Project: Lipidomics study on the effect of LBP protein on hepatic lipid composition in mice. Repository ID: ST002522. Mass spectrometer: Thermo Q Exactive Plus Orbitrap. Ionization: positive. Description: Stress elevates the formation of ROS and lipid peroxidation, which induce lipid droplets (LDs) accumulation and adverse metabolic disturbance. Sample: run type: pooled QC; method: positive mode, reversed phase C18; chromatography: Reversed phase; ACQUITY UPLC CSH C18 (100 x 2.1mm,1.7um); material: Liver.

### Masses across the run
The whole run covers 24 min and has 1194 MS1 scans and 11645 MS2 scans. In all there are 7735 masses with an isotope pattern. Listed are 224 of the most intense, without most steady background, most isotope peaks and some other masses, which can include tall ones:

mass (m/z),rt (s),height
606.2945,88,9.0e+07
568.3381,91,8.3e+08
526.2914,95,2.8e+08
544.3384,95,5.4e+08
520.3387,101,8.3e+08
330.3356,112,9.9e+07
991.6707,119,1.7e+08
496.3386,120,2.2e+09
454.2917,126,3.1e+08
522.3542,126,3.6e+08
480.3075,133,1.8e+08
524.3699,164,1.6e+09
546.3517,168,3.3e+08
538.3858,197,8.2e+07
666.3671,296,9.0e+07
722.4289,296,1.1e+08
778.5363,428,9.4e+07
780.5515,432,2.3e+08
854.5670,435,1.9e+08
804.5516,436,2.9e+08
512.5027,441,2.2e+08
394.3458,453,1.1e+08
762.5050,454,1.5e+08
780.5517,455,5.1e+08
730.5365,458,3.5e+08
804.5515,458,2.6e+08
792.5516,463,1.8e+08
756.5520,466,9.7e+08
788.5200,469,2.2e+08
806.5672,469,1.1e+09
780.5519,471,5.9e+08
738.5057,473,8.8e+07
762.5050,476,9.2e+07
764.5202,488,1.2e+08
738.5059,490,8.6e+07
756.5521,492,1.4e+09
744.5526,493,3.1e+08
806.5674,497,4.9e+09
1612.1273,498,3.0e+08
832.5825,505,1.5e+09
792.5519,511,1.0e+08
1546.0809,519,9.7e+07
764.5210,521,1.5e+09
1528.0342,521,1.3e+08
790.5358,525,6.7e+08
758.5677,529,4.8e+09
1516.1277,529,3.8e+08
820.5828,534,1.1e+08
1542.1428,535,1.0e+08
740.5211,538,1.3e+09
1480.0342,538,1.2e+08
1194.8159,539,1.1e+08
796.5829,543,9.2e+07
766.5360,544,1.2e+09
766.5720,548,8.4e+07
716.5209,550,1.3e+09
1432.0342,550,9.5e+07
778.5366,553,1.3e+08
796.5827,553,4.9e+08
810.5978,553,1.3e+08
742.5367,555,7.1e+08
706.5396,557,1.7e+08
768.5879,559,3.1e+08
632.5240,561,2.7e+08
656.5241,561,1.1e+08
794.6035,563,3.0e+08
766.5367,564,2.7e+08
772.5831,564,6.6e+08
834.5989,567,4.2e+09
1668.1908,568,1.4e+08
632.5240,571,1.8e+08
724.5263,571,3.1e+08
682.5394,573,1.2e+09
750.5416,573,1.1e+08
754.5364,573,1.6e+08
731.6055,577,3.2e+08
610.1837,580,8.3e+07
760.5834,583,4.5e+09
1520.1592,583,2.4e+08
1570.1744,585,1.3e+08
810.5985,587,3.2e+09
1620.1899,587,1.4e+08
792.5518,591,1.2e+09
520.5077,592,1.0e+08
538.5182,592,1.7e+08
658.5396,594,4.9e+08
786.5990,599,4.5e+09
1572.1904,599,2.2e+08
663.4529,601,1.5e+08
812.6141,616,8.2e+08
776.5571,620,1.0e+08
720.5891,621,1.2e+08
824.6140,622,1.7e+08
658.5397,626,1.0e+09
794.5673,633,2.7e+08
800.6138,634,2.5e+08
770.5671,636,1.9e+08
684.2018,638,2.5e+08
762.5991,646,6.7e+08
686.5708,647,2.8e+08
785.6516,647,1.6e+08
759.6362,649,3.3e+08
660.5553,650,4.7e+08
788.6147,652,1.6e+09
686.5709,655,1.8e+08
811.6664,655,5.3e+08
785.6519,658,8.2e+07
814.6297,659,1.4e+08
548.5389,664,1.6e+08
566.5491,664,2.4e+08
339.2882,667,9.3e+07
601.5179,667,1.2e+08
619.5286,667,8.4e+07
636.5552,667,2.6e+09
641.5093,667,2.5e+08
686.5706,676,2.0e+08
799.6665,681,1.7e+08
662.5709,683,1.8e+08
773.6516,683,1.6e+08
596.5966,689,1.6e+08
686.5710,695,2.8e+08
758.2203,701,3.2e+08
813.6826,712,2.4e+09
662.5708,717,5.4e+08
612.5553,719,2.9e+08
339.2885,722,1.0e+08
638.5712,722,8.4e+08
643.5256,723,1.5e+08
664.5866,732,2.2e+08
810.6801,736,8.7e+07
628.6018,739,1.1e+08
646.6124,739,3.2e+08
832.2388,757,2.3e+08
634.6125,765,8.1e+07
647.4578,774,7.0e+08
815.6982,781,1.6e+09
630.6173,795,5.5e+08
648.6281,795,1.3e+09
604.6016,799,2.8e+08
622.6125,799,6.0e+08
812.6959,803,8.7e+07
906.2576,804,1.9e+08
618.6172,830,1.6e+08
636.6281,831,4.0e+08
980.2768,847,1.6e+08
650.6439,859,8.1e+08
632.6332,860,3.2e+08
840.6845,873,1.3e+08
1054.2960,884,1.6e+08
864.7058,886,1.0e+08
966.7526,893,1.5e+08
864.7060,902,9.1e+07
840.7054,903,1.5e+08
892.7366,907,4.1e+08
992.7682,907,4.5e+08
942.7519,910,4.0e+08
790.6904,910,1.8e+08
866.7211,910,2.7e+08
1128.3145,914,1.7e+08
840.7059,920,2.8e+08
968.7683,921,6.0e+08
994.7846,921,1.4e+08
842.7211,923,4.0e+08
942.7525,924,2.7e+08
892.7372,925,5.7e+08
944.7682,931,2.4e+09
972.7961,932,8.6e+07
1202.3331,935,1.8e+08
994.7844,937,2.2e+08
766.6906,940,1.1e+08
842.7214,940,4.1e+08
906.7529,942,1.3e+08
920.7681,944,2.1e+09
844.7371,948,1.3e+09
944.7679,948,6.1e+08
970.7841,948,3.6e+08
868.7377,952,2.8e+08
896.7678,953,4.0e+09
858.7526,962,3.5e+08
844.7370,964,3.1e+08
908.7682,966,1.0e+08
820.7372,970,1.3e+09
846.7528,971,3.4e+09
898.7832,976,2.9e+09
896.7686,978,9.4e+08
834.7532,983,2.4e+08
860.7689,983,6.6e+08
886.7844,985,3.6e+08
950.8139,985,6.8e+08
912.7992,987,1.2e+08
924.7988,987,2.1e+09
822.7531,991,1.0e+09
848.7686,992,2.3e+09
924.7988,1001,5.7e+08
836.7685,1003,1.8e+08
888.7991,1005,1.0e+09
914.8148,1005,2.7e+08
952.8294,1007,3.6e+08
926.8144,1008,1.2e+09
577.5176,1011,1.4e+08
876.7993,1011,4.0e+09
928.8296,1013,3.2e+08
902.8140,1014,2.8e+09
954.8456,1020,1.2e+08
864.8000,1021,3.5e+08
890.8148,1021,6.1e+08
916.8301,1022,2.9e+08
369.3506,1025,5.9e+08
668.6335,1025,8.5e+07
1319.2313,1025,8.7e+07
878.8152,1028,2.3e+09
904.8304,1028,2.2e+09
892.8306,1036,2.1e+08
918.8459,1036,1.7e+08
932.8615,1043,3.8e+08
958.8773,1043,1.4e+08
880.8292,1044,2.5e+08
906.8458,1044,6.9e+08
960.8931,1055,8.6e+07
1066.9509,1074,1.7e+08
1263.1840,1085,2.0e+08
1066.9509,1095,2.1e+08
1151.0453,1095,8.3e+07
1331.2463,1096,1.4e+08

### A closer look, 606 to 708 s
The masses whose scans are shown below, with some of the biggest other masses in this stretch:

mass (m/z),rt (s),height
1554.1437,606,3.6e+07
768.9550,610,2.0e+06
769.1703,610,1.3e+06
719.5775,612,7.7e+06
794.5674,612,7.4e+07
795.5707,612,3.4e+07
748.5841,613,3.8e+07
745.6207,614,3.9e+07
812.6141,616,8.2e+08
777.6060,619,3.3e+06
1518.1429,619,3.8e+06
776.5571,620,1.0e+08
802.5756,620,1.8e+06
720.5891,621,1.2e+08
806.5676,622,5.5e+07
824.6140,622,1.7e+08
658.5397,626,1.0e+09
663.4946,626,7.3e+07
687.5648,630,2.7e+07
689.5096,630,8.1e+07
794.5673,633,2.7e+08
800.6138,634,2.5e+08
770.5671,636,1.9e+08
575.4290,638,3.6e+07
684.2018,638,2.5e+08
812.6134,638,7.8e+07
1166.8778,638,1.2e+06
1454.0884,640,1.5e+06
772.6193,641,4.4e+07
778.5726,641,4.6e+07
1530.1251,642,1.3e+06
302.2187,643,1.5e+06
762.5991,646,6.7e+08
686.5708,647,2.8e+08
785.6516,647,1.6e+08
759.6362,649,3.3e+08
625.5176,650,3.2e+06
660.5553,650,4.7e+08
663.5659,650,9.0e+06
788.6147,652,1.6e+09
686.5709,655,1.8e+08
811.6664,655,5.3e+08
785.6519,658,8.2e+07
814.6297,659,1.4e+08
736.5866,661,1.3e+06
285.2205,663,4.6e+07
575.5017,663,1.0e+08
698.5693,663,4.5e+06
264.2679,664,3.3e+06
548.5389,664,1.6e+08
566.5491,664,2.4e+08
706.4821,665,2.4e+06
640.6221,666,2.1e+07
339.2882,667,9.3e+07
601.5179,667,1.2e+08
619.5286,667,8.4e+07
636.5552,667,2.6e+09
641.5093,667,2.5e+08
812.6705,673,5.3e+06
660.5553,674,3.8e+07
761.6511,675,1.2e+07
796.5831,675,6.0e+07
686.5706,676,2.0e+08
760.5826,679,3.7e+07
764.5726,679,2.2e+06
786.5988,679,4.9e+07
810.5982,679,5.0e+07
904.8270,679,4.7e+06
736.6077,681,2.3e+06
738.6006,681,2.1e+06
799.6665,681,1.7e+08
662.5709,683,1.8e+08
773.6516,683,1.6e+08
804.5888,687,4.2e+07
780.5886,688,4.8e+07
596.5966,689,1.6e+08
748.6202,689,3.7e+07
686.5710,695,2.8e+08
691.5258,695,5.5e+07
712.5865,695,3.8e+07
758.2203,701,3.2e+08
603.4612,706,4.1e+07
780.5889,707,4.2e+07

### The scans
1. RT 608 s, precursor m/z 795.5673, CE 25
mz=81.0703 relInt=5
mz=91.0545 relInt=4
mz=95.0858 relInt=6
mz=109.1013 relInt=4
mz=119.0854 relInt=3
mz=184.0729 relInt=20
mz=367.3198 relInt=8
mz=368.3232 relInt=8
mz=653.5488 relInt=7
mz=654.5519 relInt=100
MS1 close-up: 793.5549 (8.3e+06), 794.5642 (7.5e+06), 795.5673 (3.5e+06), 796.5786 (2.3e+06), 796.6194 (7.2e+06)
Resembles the [M+H]+ spectrum of PC 37:5 (m/z 794.5694); the precursor differs by +N -CH. 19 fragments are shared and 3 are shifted. That gives C44H79N2O8P ([M+H]+). Treat the relationship as a lead only.
Peaks:
  367.3198: C23H43O3+
  184.0729: C5H15NO4P+
  119.0854: C9H11+
  109.1013: C8H13+
  95.0858: C7H11+
  91.0545: C7H7+

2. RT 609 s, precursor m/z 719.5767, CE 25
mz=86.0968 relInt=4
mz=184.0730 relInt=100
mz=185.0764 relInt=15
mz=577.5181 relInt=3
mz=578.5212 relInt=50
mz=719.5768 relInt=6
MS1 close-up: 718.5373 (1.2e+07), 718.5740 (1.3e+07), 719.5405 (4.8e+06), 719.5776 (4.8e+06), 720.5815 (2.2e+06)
Probably PC O-32:1, C40H80NO7P, as [M+H]+. What was isolated is the M+1 isotope of that ion. The spectrum may be mixed.

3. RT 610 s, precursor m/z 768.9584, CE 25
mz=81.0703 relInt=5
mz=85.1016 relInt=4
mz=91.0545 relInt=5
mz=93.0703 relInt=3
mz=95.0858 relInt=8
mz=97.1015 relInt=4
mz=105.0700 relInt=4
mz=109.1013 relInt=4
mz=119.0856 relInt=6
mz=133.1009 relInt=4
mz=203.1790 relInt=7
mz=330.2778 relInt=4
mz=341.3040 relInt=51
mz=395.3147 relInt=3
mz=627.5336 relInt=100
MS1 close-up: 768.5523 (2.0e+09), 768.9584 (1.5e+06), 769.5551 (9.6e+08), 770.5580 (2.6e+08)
Low-mass fragments fit 119.0856 C9H11+, 95.0858 C7H11+, 91.0545 C7H7+, 81.0703 C6H9+. No confident formula. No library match. The spectrum may be mixed.

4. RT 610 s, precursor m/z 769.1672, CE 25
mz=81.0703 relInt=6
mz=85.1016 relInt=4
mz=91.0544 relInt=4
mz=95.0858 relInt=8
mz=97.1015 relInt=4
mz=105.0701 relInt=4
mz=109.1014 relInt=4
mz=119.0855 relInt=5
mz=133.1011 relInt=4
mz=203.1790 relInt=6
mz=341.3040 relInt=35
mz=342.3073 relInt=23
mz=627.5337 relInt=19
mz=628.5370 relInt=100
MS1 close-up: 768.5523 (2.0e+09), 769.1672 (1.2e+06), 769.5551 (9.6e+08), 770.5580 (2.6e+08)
Low-mass fragments fit 95.0858 C7H11+, 81.0703 C6H9+. No confident formula. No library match. The spectrum may be mixed.

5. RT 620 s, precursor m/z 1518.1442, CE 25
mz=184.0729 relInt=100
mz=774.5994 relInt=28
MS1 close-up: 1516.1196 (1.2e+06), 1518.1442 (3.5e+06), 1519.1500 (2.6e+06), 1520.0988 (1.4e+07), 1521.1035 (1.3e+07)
Lipid PC 33:0 (C41H82NO8P, [2M+Na]+); chains and positions are not fixed. Another ion of the same compound would help confirm this.

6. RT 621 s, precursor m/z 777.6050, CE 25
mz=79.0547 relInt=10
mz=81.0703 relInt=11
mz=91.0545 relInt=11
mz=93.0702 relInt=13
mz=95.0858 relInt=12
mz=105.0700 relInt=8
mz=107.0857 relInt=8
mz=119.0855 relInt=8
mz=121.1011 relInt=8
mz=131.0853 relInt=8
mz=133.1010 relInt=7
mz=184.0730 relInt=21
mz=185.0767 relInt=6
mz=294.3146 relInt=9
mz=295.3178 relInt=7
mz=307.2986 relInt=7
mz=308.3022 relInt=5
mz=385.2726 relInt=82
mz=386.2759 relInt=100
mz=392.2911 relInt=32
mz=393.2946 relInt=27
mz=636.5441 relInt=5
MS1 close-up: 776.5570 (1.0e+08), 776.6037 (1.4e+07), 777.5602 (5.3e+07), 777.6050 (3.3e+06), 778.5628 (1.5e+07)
Low-mass fragments fit 133.1010 C10H13+, 131.0853 C10H11+, 121.1011 C9H13+, 119.0855 C9H11+, 107.0857 C8H11+, 105.0700 C8H9+, 95.0858 C7H11+, 93.0702 C7H9+, 91.0545 C7H7+, 81.0703 C6H9+, 79.0547 C6H7+. No confident formula. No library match. The spectrum may be mixed.

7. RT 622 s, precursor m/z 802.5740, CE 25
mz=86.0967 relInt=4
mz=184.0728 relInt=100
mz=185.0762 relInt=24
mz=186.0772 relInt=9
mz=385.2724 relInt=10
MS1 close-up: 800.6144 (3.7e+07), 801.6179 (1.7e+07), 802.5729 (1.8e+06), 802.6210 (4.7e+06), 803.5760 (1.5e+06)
Ion formula C47H81NO7P+; adduct and structure open. Likely class: Glycerophospholipids. This scan alone may not settle the call. The spectrum may be mixed.
Peaks:
  385.2724: C18H42O6P+
  184.0728: C5H15NO4P+

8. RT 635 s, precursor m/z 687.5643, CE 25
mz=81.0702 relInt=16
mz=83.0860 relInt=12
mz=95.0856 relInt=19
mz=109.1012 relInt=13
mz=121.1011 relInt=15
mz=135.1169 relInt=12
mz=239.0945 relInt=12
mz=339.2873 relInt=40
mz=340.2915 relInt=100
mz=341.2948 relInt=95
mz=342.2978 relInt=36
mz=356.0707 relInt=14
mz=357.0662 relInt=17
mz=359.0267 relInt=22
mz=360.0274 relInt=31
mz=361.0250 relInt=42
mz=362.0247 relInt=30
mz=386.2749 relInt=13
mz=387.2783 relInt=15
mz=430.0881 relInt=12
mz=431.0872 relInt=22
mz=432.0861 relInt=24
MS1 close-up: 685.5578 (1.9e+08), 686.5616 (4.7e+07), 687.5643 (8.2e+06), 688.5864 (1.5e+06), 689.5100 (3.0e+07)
Low-mass fragments fit 135.1169 C10H15+, 121.1011 C9H13+, 109.1012 C8H13+, 95.0856 C7H11+, 83.0860 C6H11+, 81.0702 C6H9+. No confident formula. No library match.

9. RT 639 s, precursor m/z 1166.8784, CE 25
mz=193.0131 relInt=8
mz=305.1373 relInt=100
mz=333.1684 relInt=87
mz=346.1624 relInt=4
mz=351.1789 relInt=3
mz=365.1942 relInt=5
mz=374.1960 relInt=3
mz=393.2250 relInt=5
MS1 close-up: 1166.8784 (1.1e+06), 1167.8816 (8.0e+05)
Ion formula C70H120NO12+; adduct and structure open. Another ion of the same compound would help confirm this.

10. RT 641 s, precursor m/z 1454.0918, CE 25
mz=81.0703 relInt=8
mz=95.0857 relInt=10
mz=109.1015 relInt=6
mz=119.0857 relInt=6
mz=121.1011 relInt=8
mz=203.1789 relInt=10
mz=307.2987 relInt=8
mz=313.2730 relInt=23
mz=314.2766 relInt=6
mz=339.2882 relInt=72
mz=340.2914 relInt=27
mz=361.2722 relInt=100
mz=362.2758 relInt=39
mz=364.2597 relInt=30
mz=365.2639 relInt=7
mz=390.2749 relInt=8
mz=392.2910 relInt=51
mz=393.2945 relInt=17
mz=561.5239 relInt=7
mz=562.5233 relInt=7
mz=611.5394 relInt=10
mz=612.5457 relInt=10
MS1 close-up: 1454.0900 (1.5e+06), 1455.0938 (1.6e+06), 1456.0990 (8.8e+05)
Low-mass fragments fit 121.1011 C9H13+, 119.0857 C9H11+, 109.1015 C8H13+, 95.0857 C7H11+, 81.0703 C6H9+. No confident formula. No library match.

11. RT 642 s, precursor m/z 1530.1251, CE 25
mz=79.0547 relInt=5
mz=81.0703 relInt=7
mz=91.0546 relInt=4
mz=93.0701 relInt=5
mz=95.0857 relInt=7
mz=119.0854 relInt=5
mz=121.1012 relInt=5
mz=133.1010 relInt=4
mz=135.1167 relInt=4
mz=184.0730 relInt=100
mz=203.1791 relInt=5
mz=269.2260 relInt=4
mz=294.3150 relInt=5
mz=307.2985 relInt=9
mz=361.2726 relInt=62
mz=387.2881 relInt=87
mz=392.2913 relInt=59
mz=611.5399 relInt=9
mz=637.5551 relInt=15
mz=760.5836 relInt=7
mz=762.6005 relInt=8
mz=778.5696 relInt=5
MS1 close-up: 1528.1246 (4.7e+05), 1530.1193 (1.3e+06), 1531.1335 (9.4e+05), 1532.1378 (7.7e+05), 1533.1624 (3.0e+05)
Probably PE O-38:4, C43H80NO7P, as [2M+Na]+. Another ion of the same compound would help confirm this.
Peaks:
  387.2881: C23H40NaO3+
  361.2726: C21H38NaO3+
  307.2985: C19H40NaO+
  294.3150: C20H40N+
  203.1791: C15H23+
  135.1167: C10H15+
  133.1010: C10H13+
  121.1012: C9H13+
  119.0854: C9H11+
  95.0857: C7H11+
  93.0701: C7H9+
  91.0546: C7H7+
  81.0703: C6H9+
  79.0547: C6H7+

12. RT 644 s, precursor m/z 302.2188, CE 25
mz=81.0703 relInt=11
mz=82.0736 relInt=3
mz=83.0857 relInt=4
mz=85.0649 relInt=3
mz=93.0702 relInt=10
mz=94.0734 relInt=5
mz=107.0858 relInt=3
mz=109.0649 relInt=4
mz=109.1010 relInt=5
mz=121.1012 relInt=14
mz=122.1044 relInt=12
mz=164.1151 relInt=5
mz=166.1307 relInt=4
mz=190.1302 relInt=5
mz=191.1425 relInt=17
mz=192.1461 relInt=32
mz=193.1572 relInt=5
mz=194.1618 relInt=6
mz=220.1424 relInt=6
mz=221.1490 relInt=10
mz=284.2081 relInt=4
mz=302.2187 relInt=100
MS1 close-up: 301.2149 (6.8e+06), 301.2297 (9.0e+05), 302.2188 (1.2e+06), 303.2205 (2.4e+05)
Low-mass fragments fit 121.1012 C9H13+, 109.1010 C8H13+, 109.0649 C7H9O+, 107.0858 C8H11+, 93.0702 C7H9+, 85.0649 C5H9O+, 83.0857 C6H11+, 81.0703 C6H9+. No confident formula. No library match.

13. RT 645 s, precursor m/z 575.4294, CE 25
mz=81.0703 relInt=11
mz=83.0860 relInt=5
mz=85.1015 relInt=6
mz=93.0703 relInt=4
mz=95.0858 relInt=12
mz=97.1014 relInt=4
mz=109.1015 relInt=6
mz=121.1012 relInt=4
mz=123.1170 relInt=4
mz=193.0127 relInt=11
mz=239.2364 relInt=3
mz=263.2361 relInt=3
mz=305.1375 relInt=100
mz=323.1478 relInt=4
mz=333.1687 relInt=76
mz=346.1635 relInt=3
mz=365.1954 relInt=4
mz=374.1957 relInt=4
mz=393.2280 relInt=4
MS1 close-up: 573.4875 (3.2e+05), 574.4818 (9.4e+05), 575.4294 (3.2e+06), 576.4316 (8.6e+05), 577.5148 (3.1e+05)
[M+H]+ of C35H58O6; a weak lead is 4-O-decyl 1-O,2-O-dioctyl benzene-1,2,4-tricarboxylate, CCCCCCCCCCOC(=O)c1ccc(C(=O)OCCCCCCCC)c(C(=O)OCCCCCCCC)c1 or something close to it. Likely class: Benzene and substituted derivatives.
Peaks:
  393.2280: C22H33O6+
  365.1954: C20H29O6+
  333.1687: C19H25O5+
  305.1375: C17H21O5+
  193.0127: C9H5O5+
  123.1170: C9H15+
  121.1012: C9H13+
  109.1015: C8H13+
  95.0858: C7H11+
  85.1015: C6H13+
  83.0860: C6H11+
  81.0703: C6H9+

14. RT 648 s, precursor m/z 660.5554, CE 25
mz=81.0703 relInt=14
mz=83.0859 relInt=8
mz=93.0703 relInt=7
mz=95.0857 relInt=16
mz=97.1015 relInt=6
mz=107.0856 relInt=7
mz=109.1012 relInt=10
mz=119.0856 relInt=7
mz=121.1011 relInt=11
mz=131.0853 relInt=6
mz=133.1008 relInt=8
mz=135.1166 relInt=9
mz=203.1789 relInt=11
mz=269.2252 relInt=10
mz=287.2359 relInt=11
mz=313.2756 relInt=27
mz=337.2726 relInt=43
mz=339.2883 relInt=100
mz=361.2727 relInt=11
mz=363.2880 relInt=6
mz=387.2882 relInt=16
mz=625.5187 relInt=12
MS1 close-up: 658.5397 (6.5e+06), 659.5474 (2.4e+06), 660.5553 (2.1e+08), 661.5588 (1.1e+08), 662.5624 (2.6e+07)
diacylglycerol; DG 38:5; C41H70O5; [M+NH4]+.
Peaks:
  625.5187: C41H69O4+ loss of H2O + NH3
  361.2727: C23H37O3+
  313.2756: C19H37O3+
  203.1789: C15H23+
  135.1166: C10H15+
  133.1008: C10H13+
  131.0853: C10H11+
  121.1011: C9H13+
  119.0856: C9H11+
  109.1012: C8H13+
  107.0856: C8H11+
  97.1015: C7H13+
  95.0857: C7H11+
  93.0703: C7H9+
  83.0859: C6H11+
  81.0703: C6H9+

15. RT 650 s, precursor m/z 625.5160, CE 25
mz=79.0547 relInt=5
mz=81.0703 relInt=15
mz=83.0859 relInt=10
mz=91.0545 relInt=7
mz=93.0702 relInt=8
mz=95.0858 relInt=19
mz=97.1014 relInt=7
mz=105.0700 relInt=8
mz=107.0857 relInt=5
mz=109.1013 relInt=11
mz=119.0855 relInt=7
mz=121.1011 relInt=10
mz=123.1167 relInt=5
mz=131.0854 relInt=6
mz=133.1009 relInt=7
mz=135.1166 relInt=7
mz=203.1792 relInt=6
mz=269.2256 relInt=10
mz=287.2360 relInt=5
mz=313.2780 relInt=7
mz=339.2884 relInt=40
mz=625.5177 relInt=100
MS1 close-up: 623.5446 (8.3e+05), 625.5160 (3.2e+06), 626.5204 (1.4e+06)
Ion formula C41H69O4+; adduct and structure open. Likely class: Glycerolipids.
Peaks:
  625.5177: precursor
  269.2256: C20H29+
  203.1792: C15H23+
  135.1166: C10H15+
  133.1009: C10H13+
  131.0854: C10H11+
  123.1167: C9H15+
  121.1011: C9H13+
  119.0855: C9H11+
  109.1013: C8H13+
  107.0857: C8H11+
  105.0700: C8H9+
  97.1014: C7H13+
  95.0858: C7H11+
  93.0702: C7H9+
  91.0545: C7H7+
  83.0859: C6H11+
  81.0703: C6H9+
  79.0547: C6H7+

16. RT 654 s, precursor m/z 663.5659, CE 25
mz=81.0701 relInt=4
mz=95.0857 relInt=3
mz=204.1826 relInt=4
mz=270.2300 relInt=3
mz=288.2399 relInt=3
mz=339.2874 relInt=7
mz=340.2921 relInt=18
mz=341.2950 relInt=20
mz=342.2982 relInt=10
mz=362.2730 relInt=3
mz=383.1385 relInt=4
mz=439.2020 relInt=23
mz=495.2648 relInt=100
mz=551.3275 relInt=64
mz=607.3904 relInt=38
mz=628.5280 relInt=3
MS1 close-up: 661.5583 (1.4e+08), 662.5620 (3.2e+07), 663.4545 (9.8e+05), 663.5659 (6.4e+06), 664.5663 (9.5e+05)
Tentative composition C40H75N2O5+. Another ion of the same compound would help confirm this. Much of the strong signal is not assigned to this ion.

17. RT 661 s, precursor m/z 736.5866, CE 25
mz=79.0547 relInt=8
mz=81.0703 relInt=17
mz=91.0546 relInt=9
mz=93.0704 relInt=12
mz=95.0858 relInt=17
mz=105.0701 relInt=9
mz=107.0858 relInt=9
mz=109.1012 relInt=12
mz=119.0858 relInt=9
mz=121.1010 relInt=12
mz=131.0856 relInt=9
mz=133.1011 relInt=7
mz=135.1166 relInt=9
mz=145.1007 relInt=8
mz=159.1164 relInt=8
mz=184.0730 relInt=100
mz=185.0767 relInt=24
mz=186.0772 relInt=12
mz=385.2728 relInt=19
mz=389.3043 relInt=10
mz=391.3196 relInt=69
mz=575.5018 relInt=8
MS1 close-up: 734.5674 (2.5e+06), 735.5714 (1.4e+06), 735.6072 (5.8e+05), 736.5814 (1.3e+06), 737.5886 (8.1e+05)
[M+NH4]+ of DG 22:3_22:6, C47H74O5 (rule-based lipid annotation).
Peaks:
  575.5018: C37H67O4+
  391.3196: C25H43O3+
  389.3043: C25H41O3+
  385.2728: C25H37O3+
  159.1164: C12H15+
  145.1007: C11H13+
  135.1166: C10H15+
  133.1011: C10H13+
  131.0856: C10H11+
  121.1010: C9H13+
  119.0858: C9H11+
  109.1012: C8H13+
  107.0858: C8H11+
  105.0701: C8H9+
  95.0858: C7H11+
  93.0704: C7H9+
  91.0546: C7H7+
  81.0703: C6H9+
  79.0547: C6H7+

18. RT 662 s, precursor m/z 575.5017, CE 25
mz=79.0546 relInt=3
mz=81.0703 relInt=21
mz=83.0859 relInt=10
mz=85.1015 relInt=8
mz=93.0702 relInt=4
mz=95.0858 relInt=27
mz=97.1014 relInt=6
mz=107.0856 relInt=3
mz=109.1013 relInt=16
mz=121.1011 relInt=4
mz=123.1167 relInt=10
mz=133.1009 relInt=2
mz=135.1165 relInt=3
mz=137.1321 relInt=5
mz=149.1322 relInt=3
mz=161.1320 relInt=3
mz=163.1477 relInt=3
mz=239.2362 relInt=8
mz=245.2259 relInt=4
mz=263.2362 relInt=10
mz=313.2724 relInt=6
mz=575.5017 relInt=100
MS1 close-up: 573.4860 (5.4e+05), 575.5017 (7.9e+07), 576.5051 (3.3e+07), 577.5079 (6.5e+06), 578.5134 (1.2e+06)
Likely formula C37H68O5 ([M+H-H2O]+, ion C37H67O4+). Likely class: Glycerolipids.
Peaks:
  575.5017: precursor
  245.2259: C18H29+
  163.1477: C12H19+
  161.1320: C12H17+
  149.1322: C11H17+
  137.1321: C10H17+
  135.1165: C10H15+
  133.1009: C10H13+
  123.1167: C9H15+
  121.1011: C9H13+
  109.1013: C8H13+
  107.0856: C8H11+
  97.1014: C7H13+
  95.0858: C7H11+
  93.0702: C7H9+
  85.1015: C6H13+
  83.0859: C6H11+
  81.0703: C6H9+
  79.0546: C6H7+

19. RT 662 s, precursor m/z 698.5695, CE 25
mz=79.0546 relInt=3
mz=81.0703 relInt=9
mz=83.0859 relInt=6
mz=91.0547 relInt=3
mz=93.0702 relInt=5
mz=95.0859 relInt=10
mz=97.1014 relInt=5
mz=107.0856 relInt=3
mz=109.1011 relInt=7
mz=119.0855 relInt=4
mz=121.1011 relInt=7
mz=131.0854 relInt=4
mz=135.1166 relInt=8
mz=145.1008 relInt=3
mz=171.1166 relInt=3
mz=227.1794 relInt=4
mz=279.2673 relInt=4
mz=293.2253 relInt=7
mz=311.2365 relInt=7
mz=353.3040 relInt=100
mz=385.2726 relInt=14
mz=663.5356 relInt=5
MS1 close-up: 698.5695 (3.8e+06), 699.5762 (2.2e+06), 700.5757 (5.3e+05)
Fragments are those of a diacylglycerol. Mass fits DG 19:1_22:6, C44H72O5, as [M+NH4]+.
Peaks:
  663.5356: C44H71O4+ loss of H2O + NH3
  311.2365: C22H31O+
  135.1166: C10H15+
  131.0854: C10H11+
  121.1011: C9H13+
  119.0855: C9H11+
  109.1011: C8H13+
  97.1014: C7H13+
  95.0859: C7H11+
  93.0702: C7H9+
  83.0859: C6H11+
  81.0703: C6H9+

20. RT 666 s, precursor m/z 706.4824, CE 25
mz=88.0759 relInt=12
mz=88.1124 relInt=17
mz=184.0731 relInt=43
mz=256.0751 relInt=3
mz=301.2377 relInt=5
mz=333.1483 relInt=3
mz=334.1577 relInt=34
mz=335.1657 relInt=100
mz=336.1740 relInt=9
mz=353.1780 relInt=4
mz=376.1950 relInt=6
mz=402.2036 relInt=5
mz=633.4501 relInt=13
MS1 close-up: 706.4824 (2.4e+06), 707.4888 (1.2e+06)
Low-mass fragments fit 88.1124 C5H14N+, 88.0759 C4H10NO+. No confident formula. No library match.

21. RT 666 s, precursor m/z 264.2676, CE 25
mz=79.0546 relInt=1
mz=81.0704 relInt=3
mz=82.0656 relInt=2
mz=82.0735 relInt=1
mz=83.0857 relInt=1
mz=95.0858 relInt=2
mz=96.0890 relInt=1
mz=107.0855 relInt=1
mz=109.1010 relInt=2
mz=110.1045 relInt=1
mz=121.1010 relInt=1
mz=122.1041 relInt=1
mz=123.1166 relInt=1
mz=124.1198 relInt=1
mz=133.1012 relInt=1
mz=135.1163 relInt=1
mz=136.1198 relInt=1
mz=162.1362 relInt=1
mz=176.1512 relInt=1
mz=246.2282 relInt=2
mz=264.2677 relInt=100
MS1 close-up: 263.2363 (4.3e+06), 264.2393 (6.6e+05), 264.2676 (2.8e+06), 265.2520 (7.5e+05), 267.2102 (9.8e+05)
Tentative composition C18H34N+. Possibly formed in the source.
Peaks:
  264.2677: precursor
  135.1163: C10H15+
  133.1012: C10H13+
  123.1166: C9H15+
  121.1010: C9H13+
  109.1010: C8H13+
  107.0855: C8H11+
  95.0858: C7H11+
  83.0857: C6H11+
  82.0656: C5H8N+
  81.0704: C6H9+
  79.0546: C6H7+

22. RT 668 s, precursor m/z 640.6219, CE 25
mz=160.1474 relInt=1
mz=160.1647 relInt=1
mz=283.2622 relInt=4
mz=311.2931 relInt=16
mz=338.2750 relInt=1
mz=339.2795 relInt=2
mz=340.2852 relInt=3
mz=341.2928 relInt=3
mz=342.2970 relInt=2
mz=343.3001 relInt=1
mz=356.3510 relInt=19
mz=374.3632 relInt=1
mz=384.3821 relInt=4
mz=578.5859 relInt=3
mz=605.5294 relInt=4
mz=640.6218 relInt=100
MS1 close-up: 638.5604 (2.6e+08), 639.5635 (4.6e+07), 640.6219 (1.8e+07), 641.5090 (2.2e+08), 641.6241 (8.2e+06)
Tentative composition C40H82NO4+. This scan alone may not settle the call.

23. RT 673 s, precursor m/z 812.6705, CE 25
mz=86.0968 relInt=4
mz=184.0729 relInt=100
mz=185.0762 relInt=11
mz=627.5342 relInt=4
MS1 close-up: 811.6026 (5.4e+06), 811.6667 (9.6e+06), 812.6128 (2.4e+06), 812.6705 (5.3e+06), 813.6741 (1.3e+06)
Probably SM 42:3;O2, C47H91N2O6P, as [M+H]+. What was isolated is the M+1 isotope of that ion.

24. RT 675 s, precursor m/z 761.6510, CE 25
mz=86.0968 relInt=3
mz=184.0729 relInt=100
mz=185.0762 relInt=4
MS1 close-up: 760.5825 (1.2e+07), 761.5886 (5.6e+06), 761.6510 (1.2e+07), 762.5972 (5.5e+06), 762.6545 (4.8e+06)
Likely formula C43H89N2O6P ([M+H]+, ion C43H90N2O6P+).
Peaks:
  184.0729: C5H15NO4P+

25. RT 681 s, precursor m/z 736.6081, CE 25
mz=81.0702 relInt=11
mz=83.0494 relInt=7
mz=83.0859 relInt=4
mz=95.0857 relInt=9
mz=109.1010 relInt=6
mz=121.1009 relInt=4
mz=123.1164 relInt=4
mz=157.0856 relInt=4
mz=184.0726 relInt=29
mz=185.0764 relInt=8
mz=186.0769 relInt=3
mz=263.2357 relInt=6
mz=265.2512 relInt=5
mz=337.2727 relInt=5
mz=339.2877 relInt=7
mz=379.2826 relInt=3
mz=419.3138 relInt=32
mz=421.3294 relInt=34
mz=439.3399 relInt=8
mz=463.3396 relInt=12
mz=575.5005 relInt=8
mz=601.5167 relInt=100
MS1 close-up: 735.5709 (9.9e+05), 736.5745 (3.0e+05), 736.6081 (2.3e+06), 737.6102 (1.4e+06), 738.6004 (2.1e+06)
Low-mass fragments fit 109.1010 C8H13+, 95.0857 C7H11+, 83.0494 C5H7O+, 81.0702 C6H9+. No confident formula. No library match.

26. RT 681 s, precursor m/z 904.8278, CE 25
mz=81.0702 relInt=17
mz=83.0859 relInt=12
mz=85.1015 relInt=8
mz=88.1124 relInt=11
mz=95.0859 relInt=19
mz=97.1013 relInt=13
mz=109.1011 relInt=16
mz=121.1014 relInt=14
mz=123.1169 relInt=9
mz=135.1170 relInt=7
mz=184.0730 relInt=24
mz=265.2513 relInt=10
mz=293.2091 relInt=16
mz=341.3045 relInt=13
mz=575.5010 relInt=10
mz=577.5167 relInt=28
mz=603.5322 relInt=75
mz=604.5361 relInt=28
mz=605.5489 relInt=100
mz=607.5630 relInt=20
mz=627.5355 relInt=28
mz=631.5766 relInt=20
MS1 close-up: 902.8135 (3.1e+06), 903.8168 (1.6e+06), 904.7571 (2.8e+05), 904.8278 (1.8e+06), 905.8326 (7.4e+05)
Tentative composition C57H110NO6+. Likely class: Glycerolipids.
Peaks:
  605.5489: C39H73O4+
  341.3045: C21H41O3+
  135.1170: C10H15+
  123.1169: C9H15+
  121.1014: C9H13+
  109.1011: C8H13+
  97.1013: C7H13+
  95.0859: C7H11+
  85.1015: C6H13+
  83.0859: C6H11+
  81.0702: C6H9+

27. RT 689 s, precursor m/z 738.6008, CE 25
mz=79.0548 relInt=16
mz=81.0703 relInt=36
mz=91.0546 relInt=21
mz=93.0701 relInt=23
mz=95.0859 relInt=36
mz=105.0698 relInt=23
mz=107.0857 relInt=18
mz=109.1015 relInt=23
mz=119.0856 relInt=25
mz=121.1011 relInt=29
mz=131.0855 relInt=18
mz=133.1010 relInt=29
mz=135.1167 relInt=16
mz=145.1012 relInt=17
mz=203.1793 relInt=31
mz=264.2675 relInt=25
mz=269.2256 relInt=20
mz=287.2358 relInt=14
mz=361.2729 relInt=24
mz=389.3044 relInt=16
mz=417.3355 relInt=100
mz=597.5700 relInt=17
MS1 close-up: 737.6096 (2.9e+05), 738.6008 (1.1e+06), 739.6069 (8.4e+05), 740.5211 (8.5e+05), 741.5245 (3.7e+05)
[M+NH4]+ of DG 44:8, C47H76O5 (rule-based lipid annotation).
Peaks:
  417.3355: C27H45O3+
  389.3044: C25H41O3+
  361.2729: C23H37O3+
  203.1793: C15H23+
  145.1012: C11H13+
  135.1167: C10H15+
  133.1010: C10H13+
  131.0855: C10H11+
  121.1011: C9H13+
  119.0856: C9H11+
  109.1015: C8H13+
  107.0857: C8H11+
  105.0698: C8H9+
  95.0859: C7H11+
  93.0701: C7H9+
  91.0546: C7H7+
  81.0703: C6H9+
  79.0548: C6H7+

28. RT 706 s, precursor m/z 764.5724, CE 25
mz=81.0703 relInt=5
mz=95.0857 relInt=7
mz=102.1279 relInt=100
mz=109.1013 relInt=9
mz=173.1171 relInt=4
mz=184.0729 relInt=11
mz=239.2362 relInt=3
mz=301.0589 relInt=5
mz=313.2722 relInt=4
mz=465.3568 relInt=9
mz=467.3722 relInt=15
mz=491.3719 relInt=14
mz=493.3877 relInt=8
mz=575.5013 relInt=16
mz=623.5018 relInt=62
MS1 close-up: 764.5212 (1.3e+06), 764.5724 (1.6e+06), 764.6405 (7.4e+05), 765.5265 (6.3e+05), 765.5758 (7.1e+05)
Low-mass fragments fit 109.1013 C8H13+, 102.1279 C6H16N+, 95.0857 C7H11+, 81.0703 C6H9+. No confident formula. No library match. The spectrum may be mixed.

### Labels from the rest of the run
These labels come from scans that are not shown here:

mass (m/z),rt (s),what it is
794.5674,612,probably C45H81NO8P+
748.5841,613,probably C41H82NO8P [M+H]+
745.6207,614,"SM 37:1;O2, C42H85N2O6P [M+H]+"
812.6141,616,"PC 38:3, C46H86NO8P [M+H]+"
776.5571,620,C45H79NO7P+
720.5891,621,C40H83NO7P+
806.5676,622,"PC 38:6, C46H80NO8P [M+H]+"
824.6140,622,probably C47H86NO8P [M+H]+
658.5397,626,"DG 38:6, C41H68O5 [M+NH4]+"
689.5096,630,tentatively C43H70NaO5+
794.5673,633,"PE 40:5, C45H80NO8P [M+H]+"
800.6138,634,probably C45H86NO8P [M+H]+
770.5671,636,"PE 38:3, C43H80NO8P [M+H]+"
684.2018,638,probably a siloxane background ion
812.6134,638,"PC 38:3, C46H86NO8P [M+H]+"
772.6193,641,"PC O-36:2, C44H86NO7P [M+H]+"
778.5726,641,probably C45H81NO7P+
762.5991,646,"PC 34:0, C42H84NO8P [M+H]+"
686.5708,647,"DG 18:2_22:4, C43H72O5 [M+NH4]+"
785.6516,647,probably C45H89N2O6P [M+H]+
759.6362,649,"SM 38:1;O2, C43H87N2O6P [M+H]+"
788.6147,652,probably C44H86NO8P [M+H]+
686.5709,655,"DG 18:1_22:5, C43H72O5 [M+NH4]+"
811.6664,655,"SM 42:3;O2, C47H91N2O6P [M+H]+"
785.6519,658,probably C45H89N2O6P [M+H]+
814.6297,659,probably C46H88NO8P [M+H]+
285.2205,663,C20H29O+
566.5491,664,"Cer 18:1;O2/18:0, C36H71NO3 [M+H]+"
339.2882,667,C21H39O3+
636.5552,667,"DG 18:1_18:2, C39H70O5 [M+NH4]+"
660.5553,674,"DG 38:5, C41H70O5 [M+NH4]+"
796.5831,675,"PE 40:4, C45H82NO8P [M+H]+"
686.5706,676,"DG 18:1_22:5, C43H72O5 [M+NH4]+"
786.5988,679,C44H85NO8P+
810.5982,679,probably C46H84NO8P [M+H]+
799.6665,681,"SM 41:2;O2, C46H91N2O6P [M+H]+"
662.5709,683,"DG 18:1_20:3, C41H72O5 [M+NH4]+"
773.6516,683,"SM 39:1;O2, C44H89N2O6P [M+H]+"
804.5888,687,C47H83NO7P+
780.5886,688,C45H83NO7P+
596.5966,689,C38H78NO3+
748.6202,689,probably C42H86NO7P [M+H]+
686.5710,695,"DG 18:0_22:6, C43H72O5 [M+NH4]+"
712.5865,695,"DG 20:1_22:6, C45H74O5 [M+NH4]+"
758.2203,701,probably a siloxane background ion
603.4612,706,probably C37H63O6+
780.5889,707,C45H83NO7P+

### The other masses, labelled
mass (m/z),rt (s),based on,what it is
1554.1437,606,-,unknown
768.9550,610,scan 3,unknown
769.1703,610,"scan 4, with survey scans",probably an isotope peak of 768.1615
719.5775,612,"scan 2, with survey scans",probably an isotope peak of 718.5739
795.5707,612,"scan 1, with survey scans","probably an isotope peak of 794.5674, and not the ion that its scan alone suggests"
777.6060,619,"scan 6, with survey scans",probably an isotope peak of 774.5986
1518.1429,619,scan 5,"likely PC 33:0, C41H82NO8P [2M+Na]+"
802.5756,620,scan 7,probably C47H81NO7P+ (the spectrum may be mixed)
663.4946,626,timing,probably [M+Na]+ of the molecule that gives 658.5397 (DG 38:6)
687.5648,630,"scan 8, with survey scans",probably an isotope peak of 684.5547
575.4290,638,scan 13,"tentatively 4-O-decyl 1-O,2-O-dioctyl benzene-1,2,4-tricarboxylate or an isomer, C35H58O6 [M+H]+, usually a lab contaminant"
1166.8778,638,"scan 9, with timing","probably [2M+NH4]+ of the molecule that gives 575.4290 (C35H58O6), usually a lab contaminant"
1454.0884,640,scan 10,unknown
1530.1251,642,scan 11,"likely PE O-38:4, C43H80NO7P [2M+Na]+"
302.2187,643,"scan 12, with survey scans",probably an isotope peak of 301.2152
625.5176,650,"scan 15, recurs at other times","C41H69O4+ (perhaps background, or a peak's tail)"
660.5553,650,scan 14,"DG 38:5, C41H70O5 [M+NH4]+"
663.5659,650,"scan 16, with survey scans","probably an isotope peak of 660.5553, and not the ion that its scan alone suggests"
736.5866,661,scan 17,"DG 22:3_22:6, C47H74O5 [M+NH4]+"
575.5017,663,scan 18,probably C37H68O5 [M+H-H2O]+
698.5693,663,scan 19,"DG 19:1_22:6, C44H72O5 [M+NH4]+"
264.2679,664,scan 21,tentatively C18H34N+
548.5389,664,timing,probably [M+H-H2O]+ of the molecule that gives 566.5491 (Cer 18:1;O2/18:0)
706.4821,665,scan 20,unknown
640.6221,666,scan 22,tentatively C40H82NO4+
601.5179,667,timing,probably [M+H-H2O]+ of the molecule that gives 636.5552 (DG 18:1_18:2)
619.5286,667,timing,probably [M+H]+ of the molecule that gives 636.5552 (DG 18:1_18:2)
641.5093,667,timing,probably [M+Na]+ of the molecule that gives 636.5552 (DG 18:1_18:2)
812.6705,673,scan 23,perhaps an isotope peak of C47H92N2O6P+
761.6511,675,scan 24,probably C43H89N2O6P [M+H]+
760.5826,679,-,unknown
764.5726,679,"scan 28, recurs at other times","unknown (perhaps background, or a peak's tail)"
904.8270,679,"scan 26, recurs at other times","tentatively C57H110NO6+ (perhaps background, or a peak's tail)"
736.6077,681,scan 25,unknown
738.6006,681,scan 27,"DG 44:8, C47H76O5 [M+NH4]+"
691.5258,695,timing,probably [M+Na]+ of the molecule that gives 686.5710 (DG 18:0_22:6)

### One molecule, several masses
- At 626 s, 2 masses probably come from one molecule, DG 38:6 (C41H68O5): 658.5397 [M+NH4]+ and 663.4946 [M+Na]+.
- At 638 s, 2 masses probably come from one molecule, tentatively 4-O-decyl 1-O,2-O-dioctyl benzene-1,2,4-tricarboxylate or an isomer (C35H58O6), usually a lab contaminant: 575.4290 [M+H]+ and 1166.8778 [2M+NH4]+.
- At 664 s, 2 masses probably come from one molecule, Cer 18:1;O2/18:0 (C36H71NO3): 566.5491 [M+H]+ and 548.5389 [M+H-H2O]+.
- At 667 s, 4 masses probably come from one molecule, DG 18:1_18:2 (C39H70O5): 636.5552 [M+NH4]+, 619.5286 [M+H]+, 641.5093 [M+Na]+ and 601.5179 [M+H-H2O]+.
- At 695 s, 2 masses probably come from one molecule, DG 18:0_22:6 (C43H72O5): 686.5710 [M+NH4]+ and 691.5258 [M+Na]+.